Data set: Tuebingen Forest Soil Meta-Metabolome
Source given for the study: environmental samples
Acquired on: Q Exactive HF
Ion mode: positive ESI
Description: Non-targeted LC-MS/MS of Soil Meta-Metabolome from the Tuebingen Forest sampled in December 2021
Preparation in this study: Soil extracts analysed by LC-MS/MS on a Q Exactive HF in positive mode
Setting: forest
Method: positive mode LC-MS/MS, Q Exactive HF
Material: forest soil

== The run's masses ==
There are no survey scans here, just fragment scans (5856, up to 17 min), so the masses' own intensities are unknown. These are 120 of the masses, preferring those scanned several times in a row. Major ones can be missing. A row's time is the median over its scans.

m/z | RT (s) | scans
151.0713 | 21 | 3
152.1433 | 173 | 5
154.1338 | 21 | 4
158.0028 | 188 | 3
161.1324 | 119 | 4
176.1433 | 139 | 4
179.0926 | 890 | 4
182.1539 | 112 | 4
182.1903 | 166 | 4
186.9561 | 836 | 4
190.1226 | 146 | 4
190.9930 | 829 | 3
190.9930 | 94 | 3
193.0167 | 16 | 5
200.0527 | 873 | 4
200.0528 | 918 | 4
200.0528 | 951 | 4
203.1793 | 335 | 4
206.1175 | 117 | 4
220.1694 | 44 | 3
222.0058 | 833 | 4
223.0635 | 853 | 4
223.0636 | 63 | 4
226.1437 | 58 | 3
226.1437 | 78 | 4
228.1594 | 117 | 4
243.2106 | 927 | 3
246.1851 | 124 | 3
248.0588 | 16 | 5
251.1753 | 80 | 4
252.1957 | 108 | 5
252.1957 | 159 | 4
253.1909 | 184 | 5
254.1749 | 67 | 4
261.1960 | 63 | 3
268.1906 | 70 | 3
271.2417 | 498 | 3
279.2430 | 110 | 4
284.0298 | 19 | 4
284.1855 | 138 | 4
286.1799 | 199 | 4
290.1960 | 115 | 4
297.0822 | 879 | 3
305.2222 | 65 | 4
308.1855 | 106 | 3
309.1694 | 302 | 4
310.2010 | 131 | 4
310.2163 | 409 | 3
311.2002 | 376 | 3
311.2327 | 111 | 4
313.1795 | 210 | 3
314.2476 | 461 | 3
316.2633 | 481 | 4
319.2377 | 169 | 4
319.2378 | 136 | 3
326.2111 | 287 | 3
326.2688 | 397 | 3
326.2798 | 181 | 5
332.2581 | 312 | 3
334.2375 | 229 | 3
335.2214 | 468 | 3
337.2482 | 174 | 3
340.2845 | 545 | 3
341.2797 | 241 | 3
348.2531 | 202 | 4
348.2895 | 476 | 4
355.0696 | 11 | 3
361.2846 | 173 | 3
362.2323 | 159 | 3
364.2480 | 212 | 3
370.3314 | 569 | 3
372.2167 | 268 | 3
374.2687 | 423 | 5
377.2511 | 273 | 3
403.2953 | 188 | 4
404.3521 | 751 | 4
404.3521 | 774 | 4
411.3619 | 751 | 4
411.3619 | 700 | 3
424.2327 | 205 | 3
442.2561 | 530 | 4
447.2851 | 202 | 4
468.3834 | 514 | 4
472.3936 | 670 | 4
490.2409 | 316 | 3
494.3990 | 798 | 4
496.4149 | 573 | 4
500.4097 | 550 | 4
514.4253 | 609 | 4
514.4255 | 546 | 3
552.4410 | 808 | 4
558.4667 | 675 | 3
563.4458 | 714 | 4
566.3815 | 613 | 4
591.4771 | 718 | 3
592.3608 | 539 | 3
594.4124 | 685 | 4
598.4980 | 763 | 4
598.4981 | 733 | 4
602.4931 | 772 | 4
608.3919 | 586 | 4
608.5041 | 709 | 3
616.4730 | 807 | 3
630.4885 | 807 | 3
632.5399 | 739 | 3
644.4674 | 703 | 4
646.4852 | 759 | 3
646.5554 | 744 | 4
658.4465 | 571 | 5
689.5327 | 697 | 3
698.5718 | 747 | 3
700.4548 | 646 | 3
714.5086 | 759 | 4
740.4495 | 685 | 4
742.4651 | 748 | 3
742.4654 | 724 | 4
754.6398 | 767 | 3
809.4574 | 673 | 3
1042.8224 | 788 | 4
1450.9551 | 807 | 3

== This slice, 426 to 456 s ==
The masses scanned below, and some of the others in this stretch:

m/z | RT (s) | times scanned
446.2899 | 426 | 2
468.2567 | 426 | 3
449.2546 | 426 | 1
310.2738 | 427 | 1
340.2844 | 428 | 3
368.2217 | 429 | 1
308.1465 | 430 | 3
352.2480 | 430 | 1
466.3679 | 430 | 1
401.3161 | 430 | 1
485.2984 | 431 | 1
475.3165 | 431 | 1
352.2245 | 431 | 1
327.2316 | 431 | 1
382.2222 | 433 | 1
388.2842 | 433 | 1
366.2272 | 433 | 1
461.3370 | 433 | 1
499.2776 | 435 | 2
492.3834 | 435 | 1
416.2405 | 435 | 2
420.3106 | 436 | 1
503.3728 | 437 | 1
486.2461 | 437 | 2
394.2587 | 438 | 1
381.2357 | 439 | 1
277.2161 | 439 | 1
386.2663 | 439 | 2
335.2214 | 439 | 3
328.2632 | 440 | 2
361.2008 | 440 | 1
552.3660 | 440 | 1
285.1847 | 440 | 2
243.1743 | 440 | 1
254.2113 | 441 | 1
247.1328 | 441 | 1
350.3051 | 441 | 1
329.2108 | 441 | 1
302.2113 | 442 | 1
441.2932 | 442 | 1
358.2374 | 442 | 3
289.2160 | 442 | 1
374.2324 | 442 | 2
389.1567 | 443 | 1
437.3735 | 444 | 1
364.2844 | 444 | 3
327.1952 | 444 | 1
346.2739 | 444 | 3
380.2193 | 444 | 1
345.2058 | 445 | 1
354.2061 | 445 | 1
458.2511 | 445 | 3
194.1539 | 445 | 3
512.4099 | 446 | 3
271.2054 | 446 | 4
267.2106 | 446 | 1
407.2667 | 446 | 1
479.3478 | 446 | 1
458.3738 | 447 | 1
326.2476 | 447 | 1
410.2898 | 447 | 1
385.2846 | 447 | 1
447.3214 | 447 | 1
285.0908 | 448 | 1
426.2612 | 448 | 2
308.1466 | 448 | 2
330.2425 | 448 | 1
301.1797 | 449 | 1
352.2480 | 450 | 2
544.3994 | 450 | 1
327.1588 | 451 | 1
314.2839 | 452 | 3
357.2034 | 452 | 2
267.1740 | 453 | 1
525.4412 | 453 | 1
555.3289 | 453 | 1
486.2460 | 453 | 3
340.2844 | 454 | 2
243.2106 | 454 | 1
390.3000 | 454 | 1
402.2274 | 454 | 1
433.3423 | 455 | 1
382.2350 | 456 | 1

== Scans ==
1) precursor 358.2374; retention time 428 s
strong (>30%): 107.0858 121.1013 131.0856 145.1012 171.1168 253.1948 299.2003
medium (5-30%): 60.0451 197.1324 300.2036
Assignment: Level 3: related to the [M+CH3CN+H]+ ion of a known compound, C=CC1(C)C=C2C(O)CC3C(C)(C(=O)O)CCCC3(C)C2CC1, with -H2 (-2.0157 Da). Formula C20H28O3, [M+CH3CN+H]+. The formula is firmer than the structure.
Peaks:
107.0858 C8H11+
197.1324 C15H17+
253.1948 C19H25+
299.2003 C20H27O2+ loss of C2H5NO

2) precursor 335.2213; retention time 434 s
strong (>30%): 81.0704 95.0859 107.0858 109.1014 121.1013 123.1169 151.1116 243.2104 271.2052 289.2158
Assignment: C20H31O4+; most likely C20H30O4 as [M+H]+. No structure assigned. Confidence 0.96.
Peaks:
81.0704 C6H9+
95.0859 C7H11+
107.0858 C8H11+
109.1014 C8H13+
151.1116 C10H15O+
243.2104 C18H27+ loss of C2H4O4
271.2052 C19H27O+ loss of CH2O2 + H2O
289.2158 C19H29O2+ loss of CH2O2

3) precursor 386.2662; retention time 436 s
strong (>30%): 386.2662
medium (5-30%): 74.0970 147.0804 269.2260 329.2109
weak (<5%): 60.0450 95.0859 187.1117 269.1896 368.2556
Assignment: Ion formula C22H37NNaO3+; adduct and structure open. This ion alone may not settle the call. Confidence 0.98.
Peaks:
60.0450 C2H6NO+
74.0970 C4H12N+
95.0859 C7H11+
147.0804 C10H11O+
187.1117 C13H15O+
269.1896 C19H25O+
269.2260 C20H29+
368.2556 C22H35NNaO2+ loss of H2O
386.2662 C22H37NNaO3+ (precursor)

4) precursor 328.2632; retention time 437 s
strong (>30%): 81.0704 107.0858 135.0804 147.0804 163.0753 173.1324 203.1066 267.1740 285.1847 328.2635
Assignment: Ion formula C22H34NO+; adduct and structure open. This ion alone may not settle the call. Confidence 0.97.
Peaks:
81.0704 C6H9+
107.0858 C8H11+
135.0804 C9H11O+
147.0804 C10H11O+
328.2635 C22H34NO+ (precursor)

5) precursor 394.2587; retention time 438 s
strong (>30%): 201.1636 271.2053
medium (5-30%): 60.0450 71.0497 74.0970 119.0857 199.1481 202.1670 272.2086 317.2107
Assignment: Ion formula C22H36NO5+; adduct and structure open. Confidence 0.99.
Peaks:
71.0497 C4H7O+
119.0857 C9H11+
199.1481 C15H19+
201.1636 C15H21+
271.2053 C19H27O+
317.2107 C20H29O3+ loss of C2H7NO2

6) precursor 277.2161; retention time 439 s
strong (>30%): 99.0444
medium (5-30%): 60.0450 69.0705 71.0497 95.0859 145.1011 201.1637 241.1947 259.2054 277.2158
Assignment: Ion formula C18H29O2+; adduct and structure open. Confidence 1.00.
Peaks:
69.0705 C5H9+
71.0497 C4H7O+
95.0859 C7H11+
99.0444 C5H7O2+
201.1637 C15H21+ loss of C3H8O2
241.1947 C18H25+ loss of 2 H2O
259.2054 C18H27O+ loss of H2O
277.2158 C18H29O2+ (precursor)

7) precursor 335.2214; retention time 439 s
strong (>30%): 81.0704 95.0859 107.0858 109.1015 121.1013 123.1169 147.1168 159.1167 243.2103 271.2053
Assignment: C20H31O4+; most likely C20H30O4 as [M+H]+. No structure assigned. Confidence 0.92.
Peaks:
81.0704 C6H9+
95.0859 C7H11+
107.0858 C8H11+
109.1015 C8H13+
243.2103 C18H27+ loss of C2H4O4
271.2053 C19H27O+ loss of CH2O2 + H2O
Candidates for C20H30O4 [M+H]+, with the chance of each:
C=CC1(C)CC(O)C2(CCC3C(C)(C(=O)O)CCCC3(C)C2=O)C1: 0.13
CC1(C(=O)O)CCCC2(C)C3CCC4CC3(CCC12)CC4C(=O)O: 0.06
CC(C)C1=CC23CCC4C(C)(C(=O)O)CCCC4(C)C2CC1OO3: 0.05
CC1C(=O)C23CCC4C(C)(C(=O)O)CCCC4(C)C2(O)CCC1C3: 0.04
Agathic acid, C=C1CCC2C(C)(C(=O)O)CCCC2(C)C1CCC(C)=CC(=O)O: 0.03
none of these: 0.69

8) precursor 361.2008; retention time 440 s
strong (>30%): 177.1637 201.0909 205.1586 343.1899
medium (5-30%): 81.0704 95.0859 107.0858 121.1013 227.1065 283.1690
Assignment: The ion is best explained as C21H29O5+.
Peaks:
81.0704 C6H9+
95.0859 C7H11+
107.0858 C8H11+
177.1637 C13H21+
201.0909 C13H13O2+
205.1586 C14H21O+
227.1065 C15H15O2+
283.1690 C19H23O2+ loss of C2H6O3
343.1899 C21H27O4+ loss of H2O

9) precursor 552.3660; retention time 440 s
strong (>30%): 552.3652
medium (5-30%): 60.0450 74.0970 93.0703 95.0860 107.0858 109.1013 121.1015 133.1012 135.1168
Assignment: Small ions: 109.1013 C8H13+, 107.0858 C8H11+, 95.0860 C7H11+, 93.0703 C7H9+, 74.0970 C4H12N+.

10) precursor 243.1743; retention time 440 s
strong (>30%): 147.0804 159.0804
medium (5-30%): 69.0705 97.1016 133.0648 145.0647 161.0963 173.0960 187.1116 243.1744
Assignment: Ion formula C17H23O+; adduct and structure open. Confidence 1.00.
Peaks:
69.0705 C5H9+
97.1016 C7H13+
133.0648 C9H9O+
145.0647 C10H9O+ loss of C7H14
147.0804 C10H11O+ loss of C7H12
159.0804 C11H11O+ loss of C6H12
161.0963 C11H13O+ loss of C6H10
173.0960 C12H13O+ loss of C5H10
187.1116 C13H15O+ loss of C4H8
243.1744 C17H23O+ (precursor)

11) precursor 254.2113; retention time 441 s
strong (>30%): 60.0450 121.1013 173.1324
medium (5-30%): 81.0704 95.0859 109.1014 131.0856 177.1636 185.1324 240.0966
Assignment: Ion formula C15H28NO2+; adduct and structure open. Confidence 1.00.
Peaks:
60.0450 C2H6NO+
81.0704 C6H9+
95.0859 C7H11+
109.1014 C8H13+
177.1636 C13H21+ loss of C2H7NO2

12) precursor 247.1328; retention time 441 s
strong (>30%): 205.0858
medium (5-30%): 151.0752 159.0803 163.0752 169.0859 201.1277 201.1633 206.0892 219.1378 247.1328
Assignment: Ion formula C15H19O3+; adduct and structure open. Confidence 0.99.
Peaks:
151.0752 C9H11O2+ loss of C6H8O
159.0803 C11H11O+ loss of C4H8O2
163.0752 C10H11O2+ loss of C5H8O
169.0859 C9H13O3+ loss of C6H6
201.1277 C14H17O+ loss of CH2O2
205.0858 C12H13O3+ loss of C3H6
219.1378 C14H19O2+ loss of CO
247.1328 C15H19O3+ (precursor)

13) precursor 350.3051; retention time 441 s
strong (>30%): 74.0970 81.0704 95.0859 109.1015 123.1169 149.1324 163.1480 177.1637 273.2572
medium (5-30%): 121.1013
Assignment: Ion formula C22H40NO2+; adduct and structure open. Confidence 1.00.
Peaks:
81.0704 C6H9+
95.0859 C7H11+
109.1015 C8H13+
163.1480 C12H19+
177.1637 C13H21+
273.2572 C20H33+ loss of C2H7NO2

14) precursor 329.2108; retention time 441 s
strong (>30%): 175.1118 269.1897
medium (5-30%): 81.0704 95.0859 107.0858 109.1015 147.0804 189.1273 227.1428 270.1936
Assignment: Ion formula C21H29O3+; adduct and structure open. Confidence 1.00.
Peaks:
81.0704 C6H9+
95.0859 C7H11+
107.0858 C8H11+
109.1015 C8H13+
147.0804 C10H11O+
175.1118 C12H15O+
189.1273 C13H17O+
227.1428 C16H19O+
269.1897 C19H25O+ loss of C2H4O2

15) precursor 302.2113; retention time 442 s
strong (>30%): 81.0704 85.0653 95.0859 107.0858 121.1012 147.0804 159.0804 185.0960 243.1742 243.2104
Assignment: Ion formula C19H28NO2+; adduct and structure open. Confidence 1.00.
Peaks:
81.0704 C6H9+
85.0653 C5H9O+
95.0859 C7H11+
107.0858 C8H11+
147.0804 C10H11O+
159.0804 C11H11O+
185.0960 C13H13O+
243.1742 C17H23O+ loss of C2H5NO
243.2104 C18H27+ loss of CHNO2

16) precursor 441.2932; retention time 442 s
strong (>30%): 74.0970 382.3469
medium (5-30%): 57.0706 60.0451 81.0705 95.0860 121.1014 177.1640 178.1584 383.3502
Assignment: Small ions: 95.0860 C7H11+.

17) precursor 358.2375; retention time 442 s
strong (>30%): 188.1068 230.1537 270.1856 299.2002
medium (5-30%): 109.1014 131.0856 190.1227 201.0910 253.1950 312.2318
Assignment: Ion formula C22H32NO3+; adduct and structure open. Confidence 1.00.
Peaks:
109.1014 C8H13+
188.1068 C12H14NO+
190.1227 C12H16NO+
201.0910 C13H13O2+
230.1537 C15H20NO+
253.1950 C19H25+
270.1856 C18H24NO+ loss of C4H8O2
299.2002 C20H27O2+ loss of C2H5NO
312.2318 C21H30NO+ loss of CH2O2

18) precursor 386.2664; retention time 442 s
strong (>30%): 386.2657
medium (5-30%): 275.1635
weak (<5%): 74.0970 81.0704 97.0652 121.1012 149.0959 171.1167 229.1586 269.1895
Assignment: Ion formula C22H37NNaO3+; adduct and structure open. This ion alone may not settle the call. Confidence 0.98.
Peaks:
74.0970 C4H12N+
81.0704 C6H9+
97.0652 C6H9O+
149.0959 C10H13O+
229.1586 C16H21O+
269.1895 C19H25O+
275.1635 C17H23O3+
386.2657 C22H37NNaO3+ (precursor)

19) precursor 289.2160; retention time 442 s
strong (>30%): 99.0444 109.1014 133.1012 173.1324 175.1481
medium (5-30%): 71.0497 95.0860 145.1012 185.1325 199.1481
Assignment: Ion formula C19H29O2+; adduct and structure open. Confidence 1.00.
Peaks:
71.0497 C4H7O+
95.0860 C7H11+
99.0444 C5H7O2+
109.1014 C8H13+
175.1481 C13H19+
199.1481 C15H19+ loss of C4H10O2

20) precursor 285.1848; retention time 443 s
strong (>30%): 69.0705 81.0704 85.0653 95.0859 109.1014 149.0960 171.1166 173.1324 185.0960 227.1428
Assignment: Ion formula C19H25O2+; adduct and structure open. Confidence 1.00.
Peaks:
69.0705 C5H9+
81.0704 C6H9+
85.0653 C5H9O+
95.0859 C7H11+
109.1014 C8H13+
149.0960 C10H13O+
185.0960 C13H13O+
227.1428 C16H19O+ loss of C3H6O

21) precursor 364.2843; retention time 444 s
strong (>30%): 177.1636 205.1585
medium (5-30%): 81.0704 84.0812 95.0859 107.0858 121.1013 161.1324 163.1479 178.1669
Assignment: Ion formula C22H38NO3+; adduct and structure open. Confidence 1.00.
Peaks:
81.0704 C6H9+
84.0812 C5H10N+
95.0859 C7H11+
107.0858 C8H11+
163.1479 C12H19+
177.1636 C13H21+
205.1585 C14H21O+

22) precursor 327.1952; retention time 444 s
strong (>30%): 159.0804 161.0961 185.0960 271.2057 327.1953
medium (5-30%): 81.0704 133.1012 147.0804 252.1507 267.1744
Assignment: Ion formula C21H27O3+; adduct and structure open. Confidence 1.00.
Peaks:
81.0704 C6H9+
147.0804 C10H11O+
159.0804 C11H11O+
161.0961 C11H13O+
185.0960 C13H13O+
252.1507 C18H20O+•
267.1744 C19H23O+ loss of C2H4O2
271.2057 C19H27O+ loss of C2O2
327.1953 C21H27O3+ (precursor)
Candidates for C21H26O3 [M+H]+, with the chance of each:
COC(=O)C1(C)CCCC2(C)c3ccc(C=CC=O)cc3CCC12: 0.07
C=C(C)c1ccc2c(c1)C(=O)CC1C(C)(C(=O)OC)CCCC21C (in silico): 0.06
none of these: 0.87

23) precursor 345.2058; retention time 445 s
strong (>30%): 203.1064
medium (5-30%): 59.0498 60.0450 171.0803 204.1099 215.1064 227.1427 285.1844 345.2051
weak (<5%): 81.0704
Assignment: C21H29O4+; most likely C21H28O4 as [M+H]+. No structure assigned. Confidence 0.93.
Peaks:
59.0498 C3H7O+
81.0704 C6H9+
171.0803 C12H11O+
203.1064 C13H15O2+
215.1064 C14H15O2+
227.1427 C16H19O+
285.1844 C19H25O2+ loss of C2H4O2
345.2051 C21H29O4+ (precursor)
Candidates for C21H28O4 [M+H]+, with the chance of each:
Methyl 15-hydroxy-7-oxodehydroabietate, COC(=O)C1(C)CCCC2(C)c3ccc(C(C)(C)O)cc3C(=O)CC12: 0.38
COC(=O)C1(C)CCCC2(C)c3cc(OC)c(C(C)=O)cc3CCC12: 0.27
COC(=O)C1(C)CCCC2(C)c3cc(O)c(C(C)C)cc3C(=O)CC12: 0.05
none of these: 0.30

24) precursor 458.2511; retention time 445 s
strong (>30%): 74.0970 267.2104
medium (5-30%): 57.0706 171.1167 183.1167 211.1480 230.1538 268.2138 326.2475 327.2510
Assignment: Ion formula C24H37NNaO6+; adduct and structure open. This ion alone may not settle the call. Confidence 0.91.
Peaks:
57.0706 C4H9+
74.0970 C4H12N+
183.1167 C14H15+
211.1480 C16H19+
230.1538 C15H20NO+
267.2104 C20H27+
326.2475 C22H32NO+

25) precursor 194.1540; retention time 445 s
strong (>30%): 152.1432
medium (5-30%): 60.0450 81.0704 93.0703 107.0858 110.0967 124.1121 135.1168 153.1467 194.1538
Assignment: Ion formula C12H20NO+; adduct and structure open. Confidence 0.99.
Peaks:
60.0450 C2H6NO+
81.0704 C6H9+
93.0703 C7H9+
107.0858 C8H11+ loss of C4H9NO
110.0967 C7H12N+ loss of C5H8O
124.1121 C8H14N+ loss of C4H6O
152.1432 C10H18N+ loss of C2H2O
194.1538 C12H20NO+ (precursor)

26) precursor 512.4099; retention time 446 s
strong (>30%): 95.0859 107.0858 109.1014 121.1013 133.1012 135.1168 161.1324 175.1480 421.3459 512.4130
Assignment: Ion formula probably C33H54NO3+. Confidence 0.84.
Peaks:
95.0859 C7H11+
107.0858 C8H11+
109.1014 C8H13+
175.1480 C13H19+
421.3459 C30H45O+ loss of C3H9NO2
512.4130 C33H54NO3+ (precursor)

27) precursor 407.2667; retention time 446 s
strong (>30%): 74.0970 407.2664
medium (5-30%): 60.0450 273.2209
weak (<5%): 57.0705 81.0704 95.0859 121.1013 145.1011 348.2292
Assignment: Small ions: 95.0859 C7H11+, 81.0704 C6H9+, 74.0970 C4H12N+.

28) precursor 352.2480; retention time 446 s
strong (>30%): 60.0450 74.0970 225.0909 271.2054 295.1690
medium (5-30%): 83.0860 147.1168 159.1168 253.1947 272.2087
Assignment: Ion formula C20H34NO4+; adduct and structure open. Confidence 1.00.
Peaks:
83.0860 C6H11+
253.1947 C19H25+
271.2054 C19H27O+

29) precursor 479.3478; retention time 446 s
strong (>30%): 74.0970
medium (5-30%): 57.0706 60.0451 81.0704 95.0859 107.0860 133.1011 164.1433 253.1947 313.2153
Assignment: Small ions: 164.1433 C11H18N+, 107.0860 C8H11+, 95.0859 C7H11+, 81.0704 C6H9+.

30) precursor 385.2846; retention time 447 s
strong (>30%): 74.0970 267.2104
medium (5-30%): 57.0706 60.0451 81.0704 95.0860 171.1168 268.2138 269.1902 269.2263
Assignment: Ion formula probably C24H37N2O2+. This ion alone may not settle the call. Confidence 0.73.
Peaks:
57.0706 C4H9+
60.0451 C2H6NO+
74.0970 C4H12N+
81.0704 C6H9+
95.0860 C7H11+
267.2104 C20H27+
269.1902 C19H25O+
269.2263 C20H29+

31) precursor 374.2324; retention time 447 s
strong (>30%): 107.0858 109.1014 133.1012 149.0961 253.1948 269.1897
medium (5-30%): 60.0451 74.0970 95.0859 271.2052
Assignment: Ion formula C22H32NO4+; adduct and structure open. Confidence 0.99.
Peaks:
60.0451 C2H6NO+
74.0970 C4H12N+
95.0859 C7H11+
107.0858 C8H11+
109.1014 C8H13+
149.0961 C10H13O+
253.1948 C19H25+
269.1897 C19H25O+
271.2052 C19H27O+

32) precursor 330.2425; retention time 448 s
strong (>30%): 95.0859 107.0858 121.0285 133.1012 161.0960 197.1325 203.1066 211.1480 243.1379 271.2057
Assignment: Ion formula probably C21H32NO2+. Confidence 0.87.
Peaks:
95.0859 C7H11+
107.0858 C8H11+
121.0285 C7H5O2+
161.0960 C11H13O+
197.1325 C15H17+
203.1066 C13H15O2+
211.1480 C16H19+
243.1379 C16H19O2+ loss of C5H13N
271.2057 C19H27O+ loss of C2H5NO

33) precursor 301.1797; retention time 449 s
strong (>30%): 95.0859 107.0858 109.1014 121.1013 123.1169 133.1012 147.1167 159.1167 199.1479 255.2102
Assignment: Ion formula C19H25O3+; adduct and structure open. Confidence 1.00.
Peaks:
95.0859 C7H11+
107.0858 C8H11+
109.1014 C8H13+
199.1479 C15H19+

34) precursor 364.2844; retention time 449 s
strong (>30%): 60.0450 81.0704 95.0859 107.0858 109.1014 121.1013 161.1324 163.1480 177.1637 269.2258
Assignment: Ion formula C22H38NO3+; adduct and structure open. Confidence 1.00.
Peaks:
60.0450 C2H6NO+
81.0704 C6H9+
95.0859 C7H11+
107.0858 C8H11+
109.1014 C8H13+
163.1480 C12H19+
177.1637 C13H21+
269.2258 C20H29+

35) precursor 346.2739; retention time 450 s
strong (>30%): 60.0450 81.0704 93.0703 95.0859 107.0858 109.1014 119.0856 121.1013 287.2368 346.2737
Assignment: Ion formula C22H36NO2+; adduct and structure open. Confidence 0.99.
Peaks:
60.0450 C2H6NO+
81.0704 C6H9+
93.0703 C7H9+
95.0859 C7H11+
107.0858 C8H11+
109.1014 C8H13+
119.0856 C9H11+
287.2368 C20H31O+ loss of C2H5NO
346.2737 C22H36NO2+ (precursor)

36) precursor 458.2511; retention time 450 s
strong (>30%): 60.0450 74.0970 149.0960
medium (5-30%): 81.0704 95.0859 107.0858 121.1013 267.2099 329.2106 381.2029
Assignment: Ion formula C24H37NNaO6+; adduct and structure open. This ion alone may not settle the call. Confidence 0.95.
Peaks:
60.0450 C2H6NO+
74.0970 C4H12N+
81.0704 C6H9+
95.0859 C7H11+
107.0858 C8H11+
149.0960 C10H13O+
329.2106 C21H29O3+
381.2029 C22H30NaO4+ loss of C2H7NO2

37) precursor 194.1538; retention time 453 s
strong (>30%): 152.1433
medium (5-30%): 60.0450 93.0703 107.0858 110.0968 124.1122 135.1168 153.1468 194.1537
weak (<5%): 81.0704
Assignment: Ion formula C12H20NO+; adduct and structure open. Confidence 0.99.
Peaks:
60.0450 C2H6NO+
81.0704 C6H9+
93.0703 C7H9+
107.0858 C8H11+ loss of C4H9NO
110.0968 C7H12N+ loss of C5H8O
124.1122 C8H14N+ loss of C4H6O
152.1433 C10H18N+ loss of C2H2O
194.1537 C12H20NO+ (precursor)

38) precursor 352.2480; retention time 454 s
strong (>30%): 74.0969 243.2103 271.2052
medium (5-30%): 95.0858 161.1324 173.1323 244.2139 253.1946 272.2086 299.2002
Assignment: Ion formula C20H34NO4+; adduct and structure open. Confidence 1.00.
Peaks:
95.0858 C7H11+
243.2103 C18H27+
253.1946 C19H25+
271.2052 C19H27O+
299.2002 C20H27O2+ loss of 2 H2O + NH3

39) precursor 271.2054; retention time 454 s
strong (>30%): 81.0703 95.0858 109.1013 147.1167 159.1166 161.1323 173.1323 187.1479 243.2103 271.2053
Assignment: Ion formula C19H27O+; adduct and structure open. Confidence 1.00.
Peaks:
81.0703 C6H9+
95.0858 C7H11+
109.1013 C8H13+
187.1479 C14H19+ loss of C5H8O
243.2103 C18H27+ loss of CO
271.2053 C19H27O+ (precursor)

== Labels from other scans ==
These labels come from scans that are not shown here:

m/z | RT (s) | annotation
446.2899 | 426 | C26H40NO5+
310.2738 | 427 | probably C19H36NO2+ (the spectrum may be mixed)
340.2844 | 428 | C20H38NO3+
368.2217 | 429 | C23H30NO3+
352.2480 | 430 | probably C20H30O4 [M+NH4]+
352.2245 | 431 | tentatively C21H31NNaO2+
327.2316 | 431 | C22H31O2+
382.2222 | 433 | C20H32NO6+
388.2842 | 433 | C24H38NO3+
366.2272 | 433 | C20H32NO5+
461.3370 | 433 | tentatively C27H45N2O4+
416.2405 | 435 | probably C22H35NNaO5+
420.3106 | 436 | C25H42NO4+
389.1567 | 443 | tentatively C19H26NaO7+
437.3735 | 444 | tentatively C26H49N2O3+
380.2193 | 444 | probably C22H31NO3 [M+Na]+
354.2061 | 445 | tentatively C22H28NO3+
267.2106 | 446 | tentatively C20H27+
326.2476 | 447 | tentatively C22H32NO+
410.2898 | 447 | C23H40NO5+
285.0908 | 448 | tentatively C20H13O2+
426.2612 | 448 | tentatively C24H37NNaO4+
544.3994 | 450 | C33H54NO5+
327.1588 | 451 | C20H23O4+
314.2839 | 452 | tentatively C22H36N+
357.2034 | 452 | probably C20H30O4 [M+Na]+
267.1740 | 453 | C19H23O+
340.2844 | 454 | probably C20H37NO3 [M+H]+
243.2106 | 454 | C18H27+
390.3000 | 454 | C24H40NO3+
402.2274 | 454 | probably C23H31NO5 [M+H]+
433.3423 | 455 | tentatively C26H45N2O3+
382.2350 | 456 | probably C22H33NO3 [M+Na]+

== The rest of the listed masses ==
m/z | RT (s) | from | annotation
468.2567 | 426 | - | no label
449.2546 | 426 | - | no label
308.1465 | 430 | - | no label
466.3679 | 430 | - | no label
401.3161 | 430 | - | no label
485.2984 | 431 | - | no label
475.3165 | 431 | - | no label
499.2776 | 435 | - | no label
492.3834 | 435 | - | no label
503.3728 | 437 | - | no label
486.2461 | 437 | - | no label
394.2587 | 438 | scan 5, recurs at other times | C22H36NO5+ (perhaps background, or a peak's tail)
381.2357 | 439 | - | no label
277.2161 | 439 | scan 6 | C18H29O2+
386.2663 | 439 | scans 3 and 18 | probably C22H37NNaO3+
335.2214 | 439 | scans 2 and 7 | probably C20H30O4 [M+H]+
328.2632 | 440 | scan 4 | probably C22H34NO+
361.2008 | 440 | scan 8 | C21H29O5+
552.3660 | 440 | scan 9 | no label
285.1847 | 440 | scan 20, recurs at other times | C19H25O2+ (perhaps background, or a peak's tail)
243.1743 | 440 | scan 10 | C17H23O+
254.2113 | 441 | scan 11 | C15H28NO2+
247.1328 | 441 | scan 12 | C15H19O3+
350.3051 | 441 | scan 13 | C22H40NO2+
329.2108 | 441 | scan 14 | C21H29O3+
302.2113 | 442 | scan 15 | C19H28NO2+
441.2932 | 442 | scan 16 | no label
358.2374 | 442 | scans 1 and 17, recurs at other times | probably C20H28O3 [M+CH3CN+H]+ (perhaps background, or a peak's tail)
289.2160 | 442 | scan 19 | C19H29O2+
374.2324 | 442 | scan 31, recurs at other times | C22H32NO4+ (perhaps background, or a peak's tail)
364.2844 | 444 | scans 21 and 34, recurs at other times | C22H38NO3+ (perhaps background, or a peak's tail)
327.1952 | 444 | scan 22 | C21H27O3+
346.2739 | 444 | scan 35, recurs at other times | C22H36NO2+ (perhaps background, or a peak's tail)
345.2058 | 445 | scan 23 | probably C21H28O4 [M+H]+
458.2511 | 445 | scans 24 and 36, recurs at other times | probably C24H37NNaO6+ (perhaps background, or a peak's tail)
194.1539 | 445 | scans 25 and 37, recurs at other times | C12H20NO+ (perhaps background, or a peak's tail)
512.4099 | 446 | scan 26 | tentatively C33H54NO3+
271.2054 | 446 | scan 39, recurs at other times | C19H27O+ (perhaps background, or a peak's tail)
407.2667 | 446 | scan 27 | no label
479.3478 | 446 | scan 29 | no label
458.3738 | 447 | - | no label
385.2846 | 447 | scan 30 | tentatively C24H37N2O2+
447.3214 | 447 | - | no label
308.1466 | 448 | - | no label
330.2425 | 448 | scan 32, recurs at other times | tentatively C21H32NO2+ (perhaps background, or a peak's tail)
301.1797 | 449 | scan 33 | C19H25O3+
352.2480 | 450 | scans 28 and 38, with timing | probably [M+NH4]+ of the molecule that gives 357.2034 (C20H30O4)
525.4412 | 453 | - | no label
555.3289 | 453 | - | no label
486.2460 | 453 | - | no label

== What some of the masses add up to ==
- At 452 s, 2 masses probably come from one molecule, C20H30O4: 357.2034 [M+Na]+ and 352.2480 [M+NH4]+.